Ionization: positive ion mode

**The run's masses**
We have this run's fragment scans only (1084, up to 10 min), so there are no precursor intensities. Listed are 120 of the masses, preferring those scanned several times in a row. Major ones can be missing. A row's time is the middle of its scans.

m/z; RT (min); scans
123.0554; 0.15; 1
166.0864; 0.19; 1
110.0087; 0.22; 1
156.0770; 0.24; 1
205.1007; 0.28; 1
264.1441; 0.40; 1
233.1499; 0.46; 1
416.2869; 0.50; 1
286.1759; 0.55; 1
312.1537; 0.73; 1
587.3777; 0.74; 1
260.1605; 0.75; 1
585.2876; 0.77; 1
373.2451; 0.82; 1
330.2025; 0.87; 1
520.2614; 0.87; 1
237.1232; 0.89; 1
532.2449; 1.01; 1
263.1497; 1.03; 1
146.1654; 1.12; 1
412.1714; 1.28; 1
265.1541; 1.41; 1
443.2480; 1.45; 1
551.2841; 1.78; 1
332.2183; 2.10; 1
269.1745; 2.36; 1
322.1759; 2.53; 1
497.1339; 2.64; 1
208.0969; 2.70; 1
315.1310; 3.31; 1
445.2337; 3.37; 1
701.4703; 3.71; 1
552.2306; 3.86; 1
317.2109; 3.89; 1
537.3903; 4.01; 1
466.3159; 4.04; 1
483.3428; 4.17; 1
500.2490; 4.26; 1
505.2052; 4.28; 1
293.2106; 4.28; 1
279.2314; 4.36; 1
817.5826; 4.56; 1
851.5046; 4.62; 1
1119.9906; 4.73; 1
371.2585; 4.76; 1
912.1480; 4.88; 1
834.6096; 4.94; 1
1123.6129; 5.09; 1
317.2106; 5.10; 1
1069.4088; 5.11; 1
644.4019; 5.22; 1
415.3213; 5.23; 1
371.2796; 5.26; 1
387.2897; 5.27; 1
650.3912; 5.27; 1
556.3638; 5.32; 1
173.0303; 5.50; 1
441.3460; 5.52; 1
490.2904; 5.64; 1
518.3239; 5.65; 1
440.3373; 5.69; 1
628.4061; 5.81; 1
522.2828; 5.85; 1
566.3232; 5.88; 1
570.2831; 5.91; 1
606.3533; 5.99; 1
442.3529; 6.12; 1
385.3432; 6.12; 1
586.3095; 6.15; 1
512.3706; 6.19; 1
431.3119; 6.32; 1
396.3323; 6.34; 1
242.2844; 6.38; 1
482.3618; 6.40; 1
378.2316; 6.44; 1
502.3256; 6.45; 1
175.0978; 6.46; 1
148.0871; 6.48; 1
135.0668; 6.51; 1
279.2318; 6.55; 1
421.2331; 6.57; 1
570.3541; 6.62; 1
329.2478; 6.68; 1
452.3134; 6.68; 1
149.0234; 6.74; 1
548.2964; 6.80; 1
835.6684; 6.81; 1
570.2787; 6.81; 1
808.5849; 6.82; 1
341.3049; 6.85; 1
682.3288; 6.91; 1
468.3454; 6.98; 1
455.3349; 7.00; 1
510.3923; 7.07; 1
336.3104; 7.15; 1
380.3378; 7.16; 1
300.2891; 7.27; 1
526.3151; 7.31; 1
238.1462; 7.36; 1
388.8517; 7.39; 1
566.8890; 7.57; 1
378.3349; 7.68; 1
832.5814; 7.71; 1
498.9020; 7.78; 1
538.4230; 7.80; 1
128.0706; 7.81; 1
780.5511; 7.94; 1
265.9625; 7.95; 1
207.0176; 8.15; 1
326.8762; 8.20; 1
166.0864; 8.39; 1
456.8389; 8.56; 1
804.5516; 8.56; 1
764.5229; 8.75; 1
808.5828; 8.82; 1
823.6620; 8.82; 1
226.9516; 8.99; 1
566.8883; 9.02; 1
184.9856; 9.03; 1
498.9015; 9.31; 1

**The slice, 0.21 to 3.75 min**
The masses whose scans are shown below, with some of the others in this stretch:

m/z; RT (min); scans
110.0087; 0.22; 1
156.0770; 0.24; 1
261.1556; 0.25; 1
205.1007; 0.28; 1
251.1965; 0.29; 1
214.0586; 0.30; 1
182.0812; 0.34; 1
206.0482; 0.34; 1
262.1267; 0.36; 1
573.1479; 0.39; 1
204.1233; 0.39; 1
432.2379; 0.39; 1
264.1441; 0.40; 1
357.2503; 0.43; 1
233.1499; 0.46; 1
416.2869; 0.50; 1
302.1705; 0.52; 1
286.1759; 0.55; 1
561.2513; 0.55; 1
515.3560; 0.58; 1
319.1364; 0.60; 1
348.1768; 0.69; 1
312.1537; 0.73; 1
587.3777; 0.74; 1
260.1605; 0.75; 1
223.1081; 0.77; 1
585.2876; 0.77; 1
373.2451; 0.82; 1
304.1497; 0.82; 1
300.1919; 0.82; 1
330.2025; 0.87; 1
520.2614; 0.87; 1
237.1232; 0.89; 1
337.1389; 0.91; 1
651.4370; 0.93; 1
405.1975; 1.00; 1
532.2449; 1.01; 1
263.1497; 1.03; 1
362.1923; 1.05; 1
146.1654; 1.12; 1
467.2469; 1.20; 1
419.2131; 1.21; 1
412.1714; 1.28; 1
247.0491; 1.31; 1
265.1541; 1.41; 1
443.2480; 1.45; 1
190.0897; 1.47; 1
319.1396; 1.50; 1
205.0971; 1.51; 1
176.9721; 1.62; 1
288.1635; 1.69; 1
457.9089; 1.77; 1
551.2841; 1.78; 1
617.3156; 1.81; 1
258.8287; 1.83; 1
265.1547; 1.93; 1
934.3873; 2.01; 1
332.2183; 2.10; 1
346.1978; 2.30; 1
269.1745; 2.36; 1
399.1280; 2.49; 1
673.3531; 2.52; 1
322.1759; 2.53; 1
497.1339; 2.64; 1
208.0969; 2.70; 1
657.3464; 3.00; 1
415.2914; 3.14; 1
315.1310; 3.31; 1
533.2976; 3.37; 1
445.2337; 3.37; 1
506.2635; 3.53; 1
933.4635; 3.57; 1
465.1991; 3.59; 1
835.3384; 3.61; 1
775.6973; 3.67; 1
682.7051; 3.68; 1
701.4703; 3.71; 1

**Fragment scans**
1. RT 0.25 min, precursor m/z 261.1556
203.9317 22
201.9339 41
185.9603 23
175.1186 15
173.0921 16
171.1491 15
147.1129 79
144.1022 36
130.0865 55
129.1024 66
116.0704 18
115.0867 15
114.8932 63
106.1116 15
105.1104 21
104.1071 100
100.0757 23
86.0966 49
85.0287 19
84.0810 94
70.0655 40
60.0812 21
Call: Low-mass fragments fit 173.0921 C7H13N2O3+, 147.1129 C6H15N2O2+, 144.1022 C7H14NO2+, 130.0865 C6H12NO2+, 129.1024 C6H13N2O+, 116.0704 C5H10NO2+, 115.0867 C5H11N2O+, 104.1071 C5H14NO+, 100.0757 C5H10NO+, 86.0966 C5H12N+, 84.0810 C5H10N+, 70.0655 C4H8N+, 60.0812 C3H10N+. Possible markers: 104.1071 (choline), 86.0966 (leucine or isoleucine immonium), 84.0810 (lysine or pipecolate immonium). Candidate ion formulas, none certain: C10H21N4O4+, score 0.28.

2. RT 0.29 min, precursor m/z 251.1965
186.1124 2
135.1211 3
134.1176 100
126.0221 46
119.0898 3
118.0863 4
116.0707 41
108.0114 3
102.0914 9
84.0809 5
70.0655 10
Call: The ion is C11H27N2O4+. This scan alone may not settle the call.
Assigned peaks:
- 134.1176 = C6H16NO2+ (C5H11NO2 lost)
- 118.0863 = C5H12NO2+ (C6H15NO2 lost)
- 116.0707 = C5H10NO2+
- 102.0914 = C5H12NO+ (C6H15NO3 lost)
- 84.0809 = C5H10N+
- 70.0655 = C4H8N+
Candidates for C11H23NO4 [M+NH4]+, with the chance of each:
- 0.25 tert-butyl N,N-bis(2-methoxyethyl)carbamate, COCCN(CCOC)C(=O)OC(C)(C)C
- 0.75 not listed

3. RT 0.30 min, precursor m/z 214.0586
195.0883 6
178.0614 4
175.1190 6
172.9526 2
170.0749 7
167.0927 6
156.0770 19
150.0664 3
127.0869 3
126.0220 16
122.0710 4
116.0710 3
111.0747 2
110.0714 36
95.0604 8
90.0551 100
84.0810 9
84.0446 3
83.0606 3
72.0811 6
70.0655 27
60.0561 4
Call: Ion formula probably C6H13KN3O3+. This scan alone may not settle the call.
Assigned peaks:
- 156.0770 = C6H10N3O2+
- 122.0710 = C6H8N3+
- 110.0714 = C5H8N3+
- 95.0604 = C5H7N2+
- 90.0551 = C3H8NO2+ (C3H5KN2O lost)
- 84.0810 = C5H10N+ (CH3KN2O3 lost)
- 72.0811 = C4H10N+ (C2H3KN2O3 lost)
- 70.0655 = C4H8N+ (C2H5KN2O3 lost)
Candidates for C6H13N3O3 [M+K]+, with the chance of each:
- 0.18 Citrulline, NC(=O)NCCCC(N)C(=O)O
- 0.82 not listed

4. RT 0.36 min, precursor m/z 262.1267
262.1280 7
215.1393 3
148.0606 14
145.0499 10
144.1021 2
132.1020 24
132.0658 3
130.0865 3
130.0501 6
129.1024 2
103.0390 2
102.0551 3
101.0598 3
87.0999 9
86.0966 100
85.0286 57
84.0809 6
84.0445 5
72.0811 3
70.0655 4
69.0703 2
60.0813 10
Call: Low-mass fragments fit 132.1020 C6H14NO2+, 86.0966 C5H12N+, 84.0809 C5H10N+, 60.0813 C3H10N+. Possible markers: 86.0966 (leucine or isoleucine immonium).

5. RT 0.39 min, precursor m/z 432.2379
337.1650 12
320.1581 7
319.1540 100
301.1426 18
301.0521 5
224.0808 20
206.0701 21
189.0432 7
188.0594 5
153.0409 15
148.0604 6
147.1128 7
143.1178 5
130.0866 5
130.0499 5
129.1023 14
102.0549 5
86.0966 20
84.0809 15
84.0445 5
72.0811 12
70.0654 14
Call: Low-mass fragments fit 147.1128 C6H15N2O2+, 130.0866 C6H12NO2+, 129.1023 C6H13N2O+, 86.0966 C5H12N+, 84.0809 C5H10N+, 84.0445 C4H6NO+, 72.0811 C4H10N+, 70.0654 C4H8N+. Possible markers: 86.0966 (leucine or isoleucine immonium).

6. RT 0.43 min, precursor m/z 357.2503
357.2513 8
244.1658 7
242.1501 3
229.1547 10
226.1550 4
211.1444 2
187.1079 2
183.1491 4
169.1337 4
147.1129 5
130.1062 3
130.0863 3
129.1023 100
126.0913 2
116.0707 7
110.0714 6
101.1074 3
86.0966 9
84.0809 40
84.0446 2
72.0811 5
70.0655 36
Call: Tentatively Lys-Leu-Pro, CC(C)CC(NC(=O)C(N)CCCCN)C(=O)N1CCCC1C(=O)O or a related isomer (C17H32N4O4, [M+H]+). Class: Carboxylic acids and derivatives.
Assigned peaks:
- 357.2513 = C17H33N4O4+ (precursor)
- 244.1658 = C11H22N3O3+ (C6H11NO lost)
- 229.1547 = C11H21N2O3+ (C6H12N2O lost)
- 147.1129 = C6H15N2O2+
- 129.1023 = C6H13N2O+
- 116.0707 = C5H10NO2+
- 110.0714 = C5H8N3+
- 86.0966 = C5H12N+
- 84.0809 = C5H10N+
- 72.0811 = C4H10N+
- 70.0655 = C4H8N+
Candidates for C17H32N4O4 [M+H]+, with the chance of each:
- 0.21 Lys-Leu-Pro, CC(C)CC(NC(=O)C(N)CCCCN)C(=O)N1CCCC1C(=O)O
- 0.15 Lys-Ile-Pro, CCC(C)C(NC(=O)C(N)CCCCN)C(=O)N1CCCC1C(=O)O
- 0.64 not listed

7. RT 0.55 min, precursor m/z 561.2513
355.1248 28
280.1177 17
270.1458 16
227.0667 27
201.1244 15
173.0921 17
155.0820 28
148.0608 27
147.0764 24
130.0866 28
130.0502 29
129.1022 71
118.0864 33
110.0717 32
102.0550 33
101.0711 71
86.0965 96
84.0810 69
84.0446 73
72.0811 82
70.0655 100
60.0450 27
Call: Likely formula C22H36N6O11 ([M+H]+, ion C22H37N6O11+). Class: Carboxylic acids and derivatives. This scan alone may not settle the call.
Assigned peaks:
- 280.1177 = C14H18NO5+
- 270.1458 = C12H20N3O4+
- 227.0667 = C9H11N2O5+
- 201.1244 = C9H17N2O3+
- 173.0921 = C7H13N2O3+
- 155.0820 = C7H11N2O2+
- 148.0608 = C5H10NO4+
- 147.0764 = C5H11N2O3+
- 130.0866 = C6H12NO2+
- 130.0502 = C5H8NO3+
- 129.1022 = C6H13N2O+
- 118.0864 = C5H12NO2+
- 110.0717 = C5H8N3+
- 102.0550 = C4H8NO2+
- 101.0711 = C4H9N2O+
- 86.0965 = C5H12N+
- 84.0810 = C5H10N+
- 84.0446 = C4H6NO+
- 72.0811 = C4H10N+
- 70.0655 = C4H8N+
- 60.0450 = C2H6NO+
Candidates for C22H36N6O11 [M+H]+, with the chance of each:
- 0.17 CC(NC(=O)C(CCC(N)=O)NC(=O)C(CC(=O)O)NC(=O)C(N)CCC(=O)O)C(=O)NC(C(=O)O)C(C)C (in silico)
- 0.83 not listed

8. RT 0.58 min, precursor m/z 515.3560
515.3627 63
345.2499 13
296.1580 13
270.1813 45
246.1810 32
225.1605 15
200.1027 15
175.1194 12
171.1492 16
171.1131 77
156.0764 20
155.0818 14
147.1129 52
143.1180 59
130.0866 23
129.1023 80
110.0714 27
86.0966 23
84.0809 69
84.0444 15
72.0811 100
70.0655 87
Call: Low-mass fragments fit 171.1131 C8H15N2O2+, 156.0764 C6H10N3O2+, 155.0818 C7H11N2O2+, 147.1129 C6H15N2O2+, 143.1180 C7H15N2O+, 130.0866 C6H12NO2+, 129.1023 C6H13N2O+, 110.0714 C5H8N3+, 86.0966 C5H12N+, 84.0809 C5H10N+, 84.0444 C4H6NO+, 72.0811 C4H10N+, 70.0655 C4H8N+. Possible markers: 110.0714 (histidine immonium), 86.0966 (leucine or isoleucine immonium), 84.0809 (lysine or pipecolate immonium).

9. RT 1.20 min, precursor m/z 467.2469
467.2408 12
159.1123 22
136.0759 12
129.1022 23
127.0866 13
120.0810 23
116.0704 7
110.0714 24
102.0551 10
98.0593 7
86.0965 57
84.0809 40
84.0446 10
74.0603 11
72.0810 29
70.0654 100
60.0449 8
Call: Low-mass fragments fit 136.0759 C8H10NO+, 127.0866 C6H11N2O+, 120.0810 C8H10N+, 116.0704 C5H10NO2+, 110.0714 C5H8N3+, 102.0551 C4H8NO2+, 86.0965 C5H12N+, 84.0809 C5H10N+, 84.0446 C4H6NO+, 74.0603 C3H8NO+, 72.0810 C4H10N+, 70.0654 C4H8N+, 60.0449 C2H6NO+. Possible markers: 120.0810 (phenylalanine immonium), 110.0714 (histidine immonium), 86.0965 (leucine or isoleucine immonium). Candidate ion formulas, none certain: C26H35N4O2S+, score 0.14.

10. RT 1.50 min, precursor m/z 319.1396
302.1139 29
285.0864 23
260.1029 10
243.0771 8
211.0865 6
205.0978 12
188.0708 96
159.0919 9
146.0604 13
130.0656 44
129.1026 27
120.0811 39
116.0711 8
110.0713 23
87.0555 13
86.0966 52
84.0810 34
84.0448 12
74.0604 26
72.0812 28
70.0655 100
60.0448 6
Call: Likely Asn-Trp, NC(=O)CC(N)C(=O)NC(Cc1c[nH]c2ccccc12)C(=O)O or a close isomer (C15H18N4O4, [M+H]+). Class: Carboxylic acids and derivatives.
Assigned peaks:
- 302.1139 = C15H16N3O4+ (NH3 lost)
- 260.1029 = C13H14N3O3+ (C2H5NO lost)
- 243.0771 = C13H11N2O3+ (C2H8N2O lost)
- 211.0865 = C13H11N2O+ (C2H8N2O3 lost)
- 205.0978 = C11H13N2O2+ (C4H6N2O2 lost)
- 188.0708 = C11H10NO2+ (C4H9N3O2 lost)
- 159.0919 = C10H11N2+ (C5H8N2O4 lost)
- 146.0604 = C9H8NO+ (C6H11N3O3 lost)
- 130.0656 = C9H8N+ (C6H11N3O4 lost)
- 129.1026 = C6H13N2O+ (C9H6N2O3 lost)
- 120.0811 = C8H10N+ (C7H9N3O4 lost)
- 116.0711 = C5H10NO2+
- 110.0713 = C5H8N3+
- 87.0555 = C3H7N2O+
- 86.0966 = C5H12N+
- 84.0810 = C5H10N+
- 84.0448 = C4H6NO+
- 74.0604 = C3H8NO+
- 72.0812 = C4H10N+
- 70.0655 = C4H8N+
- 60.0448 = C2H6NO+

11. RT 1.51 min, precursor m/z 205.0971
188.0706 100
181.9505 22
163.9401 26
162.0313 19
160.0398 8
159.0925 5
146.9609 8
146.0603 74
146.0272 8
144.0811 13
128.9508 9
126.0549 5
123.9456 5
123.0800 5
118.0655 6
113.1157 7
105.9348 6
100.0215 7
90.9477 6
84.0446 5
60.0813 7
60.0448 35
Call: Tentatively Tryptophan, NC(Cc1c[nH]c2ccccc12)C(=O)O or a related isomer (C11H12N2O2, [M+H]+). This scan alone may not settle the call.
Assigned peaks:
- 188.0706 = C11H10NO2+ (NH3 lost)
- 160.0398 = C9H6NO2+ (C2H7N lost)
- 159.0925 = C10H11N2+ (CH2O2 lost)
- 146.0603 = C9H8NO+ (C2H5NO lost)
- 144.0811 = C10H10N+ (CH3NO2 lost)
- 126.0549 = C6H8NO2+ (C5H5N lost)
- 123.0800 = C8H11O+ (C3H2N2O lost)
- 118.0655 = C8H8N+ (C3H5NO2 lost)
- 84.0446 = C4H6NO+ (C7H7NO lost)
- 60.0448 = C2H6NO+ (C9H7NO lost)
Candidates for C11H12N2O2 [M+H]+, with the chance of each:
- 0.46 Tryptophan, NC(Cc1c[nH]c2ccccc12)C(=O)O
- 0.54 not listed

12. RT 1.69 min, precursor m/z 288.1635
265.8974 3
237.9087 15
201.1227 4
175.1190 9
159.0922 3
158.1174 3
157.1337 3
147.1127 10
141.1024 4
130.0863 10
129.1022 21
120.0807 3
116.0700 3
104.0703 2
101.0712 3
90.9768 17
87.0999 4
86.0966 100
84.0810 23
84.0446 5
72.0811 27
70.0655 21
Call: Low-mass fragments fit 147.1127 C6H15N2O2+, 130.0863 C6H12NO2+, 129.1022 C6H13N2O+, 86.0966 C5H12N+, 84.0810 C5H10N+, 84.0446 C4H6NO+, 72.0811 C4H10N+, 70.0655 C4H8N+. Possible markers: 86.0966 (leucine or isoleucine immonium), 84.0810 (lysine or pipecolate immonium), 70.0655 (proline immonium). Candidate ion formulas, none certain: C14H26NO3S+, score 0.18.

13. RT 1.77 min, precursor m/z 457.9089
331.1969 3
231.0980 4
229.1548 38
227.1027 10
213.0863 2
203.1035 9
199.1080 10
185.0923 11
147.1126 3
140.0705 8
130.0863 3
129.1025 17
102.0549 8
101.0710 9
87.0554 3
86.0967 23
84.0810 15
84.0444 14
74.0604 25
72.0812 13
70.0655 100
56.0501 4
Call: Low-mass fragments fit 129.1025 C6H13N2O+, 102.0549 C4H8NO2+, 101.0710 C4H9N2O+, 86.0967 C5H12N+, 84.0810 C5H10N+, 84.0444 C4H6NO+, 74.0604 C3H8NO+, 72.0812 C4H10N+, 70.0655 C4H8N+. Possible markers: 86.0967 (leucine or isoleucine immonium), 84.0810 (lysine or pipecolate immonium), 70.0655 (proline immonium).

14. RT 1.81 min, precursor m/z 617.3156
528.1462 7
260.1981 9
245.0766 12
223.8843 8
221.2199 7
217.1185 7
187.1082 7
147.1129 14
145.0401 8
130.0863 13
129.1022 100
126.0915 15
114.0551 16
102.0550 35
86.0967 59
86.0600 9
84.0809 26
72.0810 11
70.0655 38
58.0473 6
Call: Likely formula C26H44N6O11 ([M+H]+, ion C26H45N6O11+).
Assigned peaks:
- 260.1981 = C12H26N3O3+
- 245.0766 = C9H13N2O6+
- 217.1185 = C9H17N2O4+
- 187.1082 = C8H15N2O3+
- 147.1129 = C6H15N2O2+
- 145.0401 = C8H5N2O+
- 130.0863 = C6H12NO2+
- 129.1022 = C6H13N2O+
- 126.0915 = C7H12NO+
- 114.0551 = C5H8NO2+
- 102.0550 = C4H8NO2+
- 86.0967 = C5H12N+
- 86.0600 = C4H8NO+
- 84.0809 = C5H10N+
- 72.0810 = C4H10N+
- 70.0655 = C4H8N+
Candidates for C26H44N6O11 [M+H]+, with the chance of each:
- 0.17 CCC(C)C(NC(=O)C(CC(=O)O)NC(=O)C(CCC(=O)O)NC(=O)C(C)NC(C)=O)C(=O)NC(CCCCN)C(=O)O (in silico)
- 0.83 not listed

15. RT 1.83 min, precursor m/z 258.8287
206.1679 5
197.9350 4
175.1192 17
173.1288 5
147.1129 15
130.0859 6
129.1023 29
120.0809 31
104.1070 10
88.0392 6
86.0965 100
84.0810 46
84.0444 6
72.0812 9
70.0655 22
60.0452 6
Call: No confident match or formula.

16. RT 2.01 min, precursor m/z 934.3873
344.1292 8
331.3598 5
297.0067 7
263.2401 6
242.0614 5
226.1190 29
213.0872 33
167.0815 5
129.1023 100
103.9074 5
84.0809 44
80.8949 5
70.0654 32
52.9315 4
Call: Low-mass fragments fit 129.1023 C6H13N2O+, 84.0809 C5H10N+, 70.0654 C4H8N+. Possible markers: 84.0809 (lysine or pipecolate immonium), 70.0654 (proline immonium).

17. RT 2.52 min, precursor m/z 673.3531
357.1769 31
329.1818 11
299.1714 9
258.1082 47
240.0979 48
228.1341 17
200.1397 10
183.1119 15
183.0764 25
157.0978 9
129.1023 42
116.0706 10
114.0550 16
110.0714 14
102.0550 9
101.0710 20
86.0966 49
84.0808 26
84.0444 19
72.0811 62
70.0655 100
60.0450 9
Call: Ion formula probably C28H49N8O11+.
Assigned peaks:
- 258.1082 = C10H16N3O5+
- 240.0979 = C10H14N3O4+
- 228.1341 = C10H18N3O3+
- 200.1397 = C9H18N3O2+
- 183.1119 = C7H13N5O+•
- 183.0764 = C8H11N2O3+
- 157.0978 = C7H13N2O2+
- 129.1023 = C6H13N2O+
- 116.0706 = C5H10NO2+
- 114.0550 = C5H8NO2+
- 110.0714 = C5H8N3+
- 102.0550 = C4H8NO2+
- 101.0710 = C4H9N2O+
- 86.0966 = C5H12N+
- 84.0808 = C5H10N+
- 84.0444 = C4H6NO+
- 72.0811 = C4H10N+
- 70.0655 = C4H8N+
- 60.0450 = C2H6NO+

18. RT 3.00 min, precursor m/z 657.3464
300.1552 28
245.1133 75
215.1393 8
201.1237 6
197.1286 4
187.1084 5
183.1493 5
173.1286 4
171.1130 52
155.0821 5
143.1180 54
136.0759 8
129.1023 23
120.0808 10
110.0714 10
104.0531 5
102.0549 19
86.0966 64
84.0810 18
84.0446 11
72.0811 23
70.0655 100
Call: Ion formula probably C29H49N6O11+.
Assigned peaks:
- 300.1552 = C13H22N3O5+
- 245.1133 = C10H17N2O5+
- 215.1393 = C10H19N2O3+
- 201.1237 = C9H17N2O3+
- 197.1286 = C10H17N2O2+
- 187.1084 = C8H15N2O3+
- 183.1493 = C10H19N2O+
- 173.1286 = C8H17N2O2+
- 171.1130 = C8H15N2O2+
- 155.0821 = C7H11N2O2+
- 143.1180 = C7H15N2O+
- 136.0759 = C8H10NO+
- 129.1023 = C6H13N2O+
- 120.0808 = C8H10N+
- 110.0714 = C5H8N3+
- 102.0549 = C4H8NO2+
- 86.0966 = C5H12N+
- 84.0810 = C5H10N+
- 84.0446 = C4H6NO+
- 72.0811 = C4H10N+
- 70.0655 = C4H8N+

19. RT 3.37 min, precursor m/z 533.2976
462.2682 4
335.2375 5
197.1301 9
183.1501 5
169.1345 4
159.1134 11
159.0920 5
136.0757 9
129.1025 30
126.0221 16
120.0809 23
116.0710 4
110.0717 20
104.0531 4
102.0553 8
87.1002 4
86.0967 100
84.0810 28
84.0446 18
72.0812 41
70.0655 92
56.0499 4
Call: Likely formula C26H45NO8S ([M+H]+, ion C26H46NO8S+). What was isolated is the M+1 isotope of that ion.

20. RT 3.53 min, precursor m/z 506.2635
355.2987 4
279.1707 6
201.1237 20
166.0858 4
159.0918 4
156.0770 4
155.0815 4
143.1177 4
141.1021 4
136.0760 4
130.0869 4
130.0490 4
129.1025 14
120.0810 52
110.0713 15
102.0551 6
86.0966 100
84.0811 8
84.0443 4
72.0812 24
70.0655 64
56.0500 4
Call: Low-mass fragments fit 129.1025 C6H13N2O+, 120.0810 C8H10N+, 110.0713 C5H8N3+, 102.0551 C4H8NO2+, 86.0966 C5H12N+, 84.0811 C5H10N+, 72.0812 C4H10N+, 70.0655 C4H8N+. Possible markers: 120.0810 (phenylalanine immonium), 86.0966 (leucine or isoleucine immonium), 70.0655 (proline immonium).

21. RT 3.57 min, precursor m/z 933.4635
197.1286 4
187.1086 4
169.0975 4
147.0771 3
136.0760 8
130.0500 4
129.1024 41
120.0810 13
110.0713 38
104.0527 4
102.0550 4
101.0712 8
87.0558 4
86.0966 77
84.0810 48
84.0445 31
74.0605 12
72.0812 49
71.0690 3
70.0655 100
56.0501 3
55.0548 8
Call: Low-mass fragments fit 136.0760 C8H10NO+, 129.1024 C6H13N2O+, 120.0810 C8H10N+, 110.0713 C5H8N3+, 101.0712 C4H9N2O+, 86.0966 C5H12N+, 84.0810 C5H10N+, 84.0445 C4H6NO+, 74.0605 C3H8NO+, 72.0812 C4H10N+, 70.0655 C4H8N+, 55.0548 C4H7+. Possible markers: 110.0713 (histidine immonium), 86.0966 (leucine or isoleucine immonium), 84.0810 (lysine or pipecolate immonium).

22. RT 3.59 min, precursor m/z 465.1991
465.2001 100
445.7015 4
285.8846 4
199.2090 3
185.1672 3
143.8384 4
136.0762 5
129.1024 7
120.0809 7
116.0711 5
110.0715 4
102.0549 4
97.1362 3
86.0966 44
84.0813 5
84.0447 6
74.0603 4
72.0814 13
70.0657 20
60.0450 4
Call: Likely formula C24H30N2O6 ([M+Na]+, ion C24H30N2NaO6+). Another ion of the same compound would help confirm this.
Assigned peaks:
- 465.2001 = C24H30N2NaO6+ (precursor)
- 136.0762 = C8H10NO+
- 129.1024 = C6H13N2O+
- 120.0809 = C8H10N+
- 116.0711 = C5H10NO2+
- 102.0549 = C4H8NO2+
- 86.0966 = C5H12N+
- 84.0813 = C5H10N+
- 84.0447 = C4H6NO+
- 74.0603 = C3H8NO+
- 72.0814 = C4H10N+
- 70.0657 = C4H8N+
- 60.0450 = C2H6NO+

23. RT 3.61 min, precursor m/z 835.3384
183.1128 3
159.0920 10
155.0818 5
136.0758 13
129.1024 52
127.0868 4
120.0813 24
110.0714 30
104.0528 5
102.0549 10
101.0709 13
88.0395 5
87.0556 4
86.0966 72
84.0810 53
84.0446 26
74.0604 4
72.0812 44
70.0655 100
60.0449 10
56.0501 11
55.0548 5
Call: Low-mass fragments fit 159.0920 C10H11N2+, 136.0758 C8H10NO+, 129.1024 C6H13N2O+, 120.0813 C8H10N+, 110.0714 C5H8N3+, 102.0549 C4H8NO2+, 101.0709 C4H9N2O+, 86.0966 C5H12N+, 84.0810 C5H10N+, 84.0446 C4H6NO+, 72.0812 C4H10N+, 70.0655 C4H8N+, 60.0449 C2H6NO+, 56.0501 C3H6N+. Possible markers: 120.0813 (phenylalanine immonium), 110.0714 (histidine immonium), 86.0966 (leucine or isoleucine immonium).

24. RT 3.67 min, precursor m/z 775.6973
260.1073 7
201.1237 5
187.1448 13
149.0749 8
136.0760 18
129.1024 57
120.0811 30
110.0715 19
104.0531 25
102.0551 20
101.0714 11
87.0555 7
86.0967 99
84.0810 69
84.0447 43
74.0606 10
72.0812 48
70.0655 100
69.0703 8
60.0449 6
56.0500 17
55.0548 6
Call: Low-mass fragments fit 136.0760 C8H10NO+, 129.1024 C6H13N2O+, 120.0811 C8H10N+, 110.0715 C5H8N3+, 102.0551 C4H8NO2+, 101.0714 C4H9N2O+, 87.0555 C3H7N2O+, 86.0967 C5H12N+, 84.0810 C5H10N+, 84.0447 C4H6NO+, 74.0606 C3H8NO+, 72.0812 C4H10N+, 70.0655 C4H8N+, 69.0703 C5H9+, 60.0449 C2H6NO+, 56.0500 C3H6N+, 55.0548 C4H7+. Possible markers: 136.0760 (tyrosine immonium), 120.0811 (phenylalanine immonium), 110.0715 (histidine immonium).

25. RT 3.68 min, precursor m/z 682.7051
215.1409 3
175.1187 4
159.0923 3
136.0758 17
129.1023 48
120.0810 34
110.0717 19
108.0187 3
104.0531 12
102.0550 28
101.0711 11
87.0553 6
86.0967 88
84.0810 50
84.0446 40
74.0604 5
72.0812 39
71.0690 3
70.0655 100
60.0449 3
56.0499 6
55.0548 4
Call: Low-mass fragments fit 136.0758 C8H10NO+, 129.1023 C6H13N2O+, 120.0810 C8H10N+, 102.0550 C4H8NO2+, 101.0711 C4H9N2O+, 87.0553 C3H7N2O+, 86.0967 C5H12N+, 84.0810 C5H10N+, 84.0446 C4H6NO+, 72.0812 C4H10N+, 70.0655 C4H8N+, 56.0499 C3H6N+. Possible markers: 136.0758 (tyrosine immonium), 120.0810 (phenylalanine immonium), 86.0967 (leucine or isoleucine immonium). Candidate ion formulas, none certain: C44H92NO3+, score 0.18.

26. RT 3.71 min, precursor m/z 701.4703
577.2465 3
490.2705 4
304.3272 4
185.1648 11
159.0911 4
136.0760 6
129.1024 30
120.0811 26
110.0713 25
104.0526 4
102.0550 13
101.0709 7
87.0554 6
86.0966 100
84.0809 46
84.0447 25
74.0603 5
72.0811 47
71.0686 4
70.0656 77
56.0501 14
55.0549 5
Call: Low-mass fragments fit 136.0760 C8H10NO+, 129.1024 C6H13N2O+, 120.0811 C8H10N+, 110.0713 C5H8N3+, 102.0550 C4H8NO2+, 101.0709 C4H9N2O+, 87.0554 C3H7N2O+, 86.0966 C5H12N+, 84.0809 C5H10N+, 84.0447 C4H6NO+, 72.0811 C4H10N+, 70.0656 C4H8N+, 56.0501 C3H6N+. Possible markers: 120.0811 (phenylalanine immonium), 110.0713 (histidine immonium), 86.0966 (leucine or isoleucine immonium). Candidate ion formulas, none certain: C35H65N4O10+, score 0.26.

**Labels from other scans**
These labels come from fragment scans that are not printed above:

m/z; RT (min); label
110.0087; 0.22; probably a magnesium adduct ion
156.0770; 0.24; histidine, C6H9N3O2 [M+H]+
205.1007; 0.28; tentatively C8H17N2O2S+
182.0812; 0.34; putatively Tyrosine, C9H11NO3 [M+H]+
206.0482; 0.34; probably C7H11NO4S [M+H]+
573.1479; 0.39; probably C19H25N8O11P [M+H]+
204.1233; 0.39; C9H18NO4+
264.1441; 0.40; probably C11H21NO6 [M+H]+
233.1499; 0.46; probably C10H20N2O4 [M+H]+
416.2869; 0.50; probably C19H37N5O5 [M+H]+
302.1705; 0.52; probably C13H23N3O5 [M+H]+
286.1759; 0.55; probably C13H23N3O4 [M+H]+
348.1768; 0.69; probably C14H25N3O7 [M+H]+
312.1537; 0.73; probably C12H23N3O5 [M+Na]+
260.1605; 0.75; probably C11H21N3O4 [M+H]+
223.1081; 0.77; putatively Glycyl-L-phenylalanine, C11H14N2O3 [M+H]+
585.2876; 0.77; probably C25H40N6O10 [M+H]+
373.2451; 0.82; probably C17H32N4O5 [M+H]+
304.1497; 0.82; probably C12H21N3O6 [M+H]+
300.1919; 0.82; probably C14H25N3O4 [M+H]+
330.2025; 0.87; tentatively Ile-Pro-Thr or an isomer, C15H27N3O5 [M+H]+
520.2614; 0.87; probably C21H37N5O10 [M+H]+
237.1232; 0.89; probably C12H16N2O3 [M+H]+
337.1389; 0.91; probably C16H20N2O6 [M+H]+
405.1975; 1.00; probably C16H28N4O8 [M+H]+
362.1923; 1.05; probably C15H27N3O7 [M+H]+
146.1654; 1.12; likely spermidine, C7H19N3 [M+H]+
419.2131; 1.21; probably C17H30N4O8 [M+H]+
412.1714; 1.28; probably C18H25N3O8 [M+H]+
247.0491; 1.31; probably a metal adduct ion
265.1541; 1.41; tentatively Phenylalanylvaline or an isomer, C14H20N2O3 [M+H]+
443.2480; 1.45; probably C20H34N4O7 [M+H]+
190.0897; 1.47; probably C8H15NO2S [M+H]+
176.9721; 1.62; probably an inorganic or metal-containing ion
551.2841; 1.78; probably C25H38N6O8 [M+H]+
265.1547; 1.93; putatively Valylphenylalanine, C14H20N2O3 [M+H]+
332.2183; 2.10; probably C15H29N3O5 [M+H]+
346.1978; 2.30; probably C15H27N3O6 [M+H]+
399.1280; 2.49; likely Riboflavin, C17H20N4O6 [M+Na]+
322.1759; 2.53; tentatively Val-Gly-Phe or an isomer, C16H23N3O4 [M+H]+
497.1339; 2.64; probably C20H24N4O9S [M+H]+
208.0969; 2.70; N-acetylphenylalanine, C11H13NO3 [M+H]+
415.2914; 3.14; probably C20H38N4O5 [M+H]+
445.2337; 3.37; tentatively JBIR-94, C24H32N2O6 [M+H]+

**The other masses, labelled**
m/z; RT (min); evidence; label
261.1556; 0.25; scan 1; unlabelled
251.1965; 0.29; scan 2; probably C11H27N2O4+
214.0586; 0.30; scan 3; tentatively C6H13KN3O3+
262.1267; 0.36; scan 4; unlabelled
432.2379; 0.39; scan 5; unlabelled
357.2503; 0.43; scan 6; tentatively Lys-Leu-Pro or an isomer, C17H32N4O4 [M+H]+
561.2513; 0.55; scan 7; probably C22H36N6O11 [M+H]+
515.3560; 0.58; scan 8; unlabelled
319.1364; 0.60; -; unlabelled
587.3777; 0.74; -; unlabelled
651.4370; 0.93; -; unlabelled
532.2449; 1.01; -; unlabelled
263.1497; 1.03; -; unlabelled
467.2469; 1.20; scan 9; unlabelled
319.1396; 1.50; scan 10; likely Asn-Trp or an isomer, C15H18N4O4 [M+H]+
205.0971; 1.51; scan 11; tentatively Tryptophan or an isomer, C11H12N2O2 [M+H]+
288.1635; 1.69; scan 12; unlabelled
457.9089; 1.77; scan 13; unlabelled
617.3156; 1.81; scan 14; probably C26H44N6O11 [M+H]+
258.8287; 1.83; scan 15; unlabelled
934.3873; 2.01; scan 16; unlabelled
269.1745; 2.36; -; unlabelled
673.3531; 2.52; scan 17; tentatively C28H49N8O11+
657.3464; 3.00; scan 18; tentatively C29H49N6O11+
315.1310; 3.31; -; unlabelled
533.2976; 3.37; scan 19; perhaps an isotope peak of C26H46NO8S+
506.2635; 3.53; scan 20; unlabelled
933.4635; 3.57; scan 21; unlabelled
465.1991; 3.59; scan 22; probably C24H30N2O6 [M+Na]+
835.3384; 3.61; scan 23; unlabelled
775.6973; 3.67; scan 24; unlabelled
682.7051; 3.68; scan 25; unlabelled
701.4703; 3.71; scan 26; unlabelled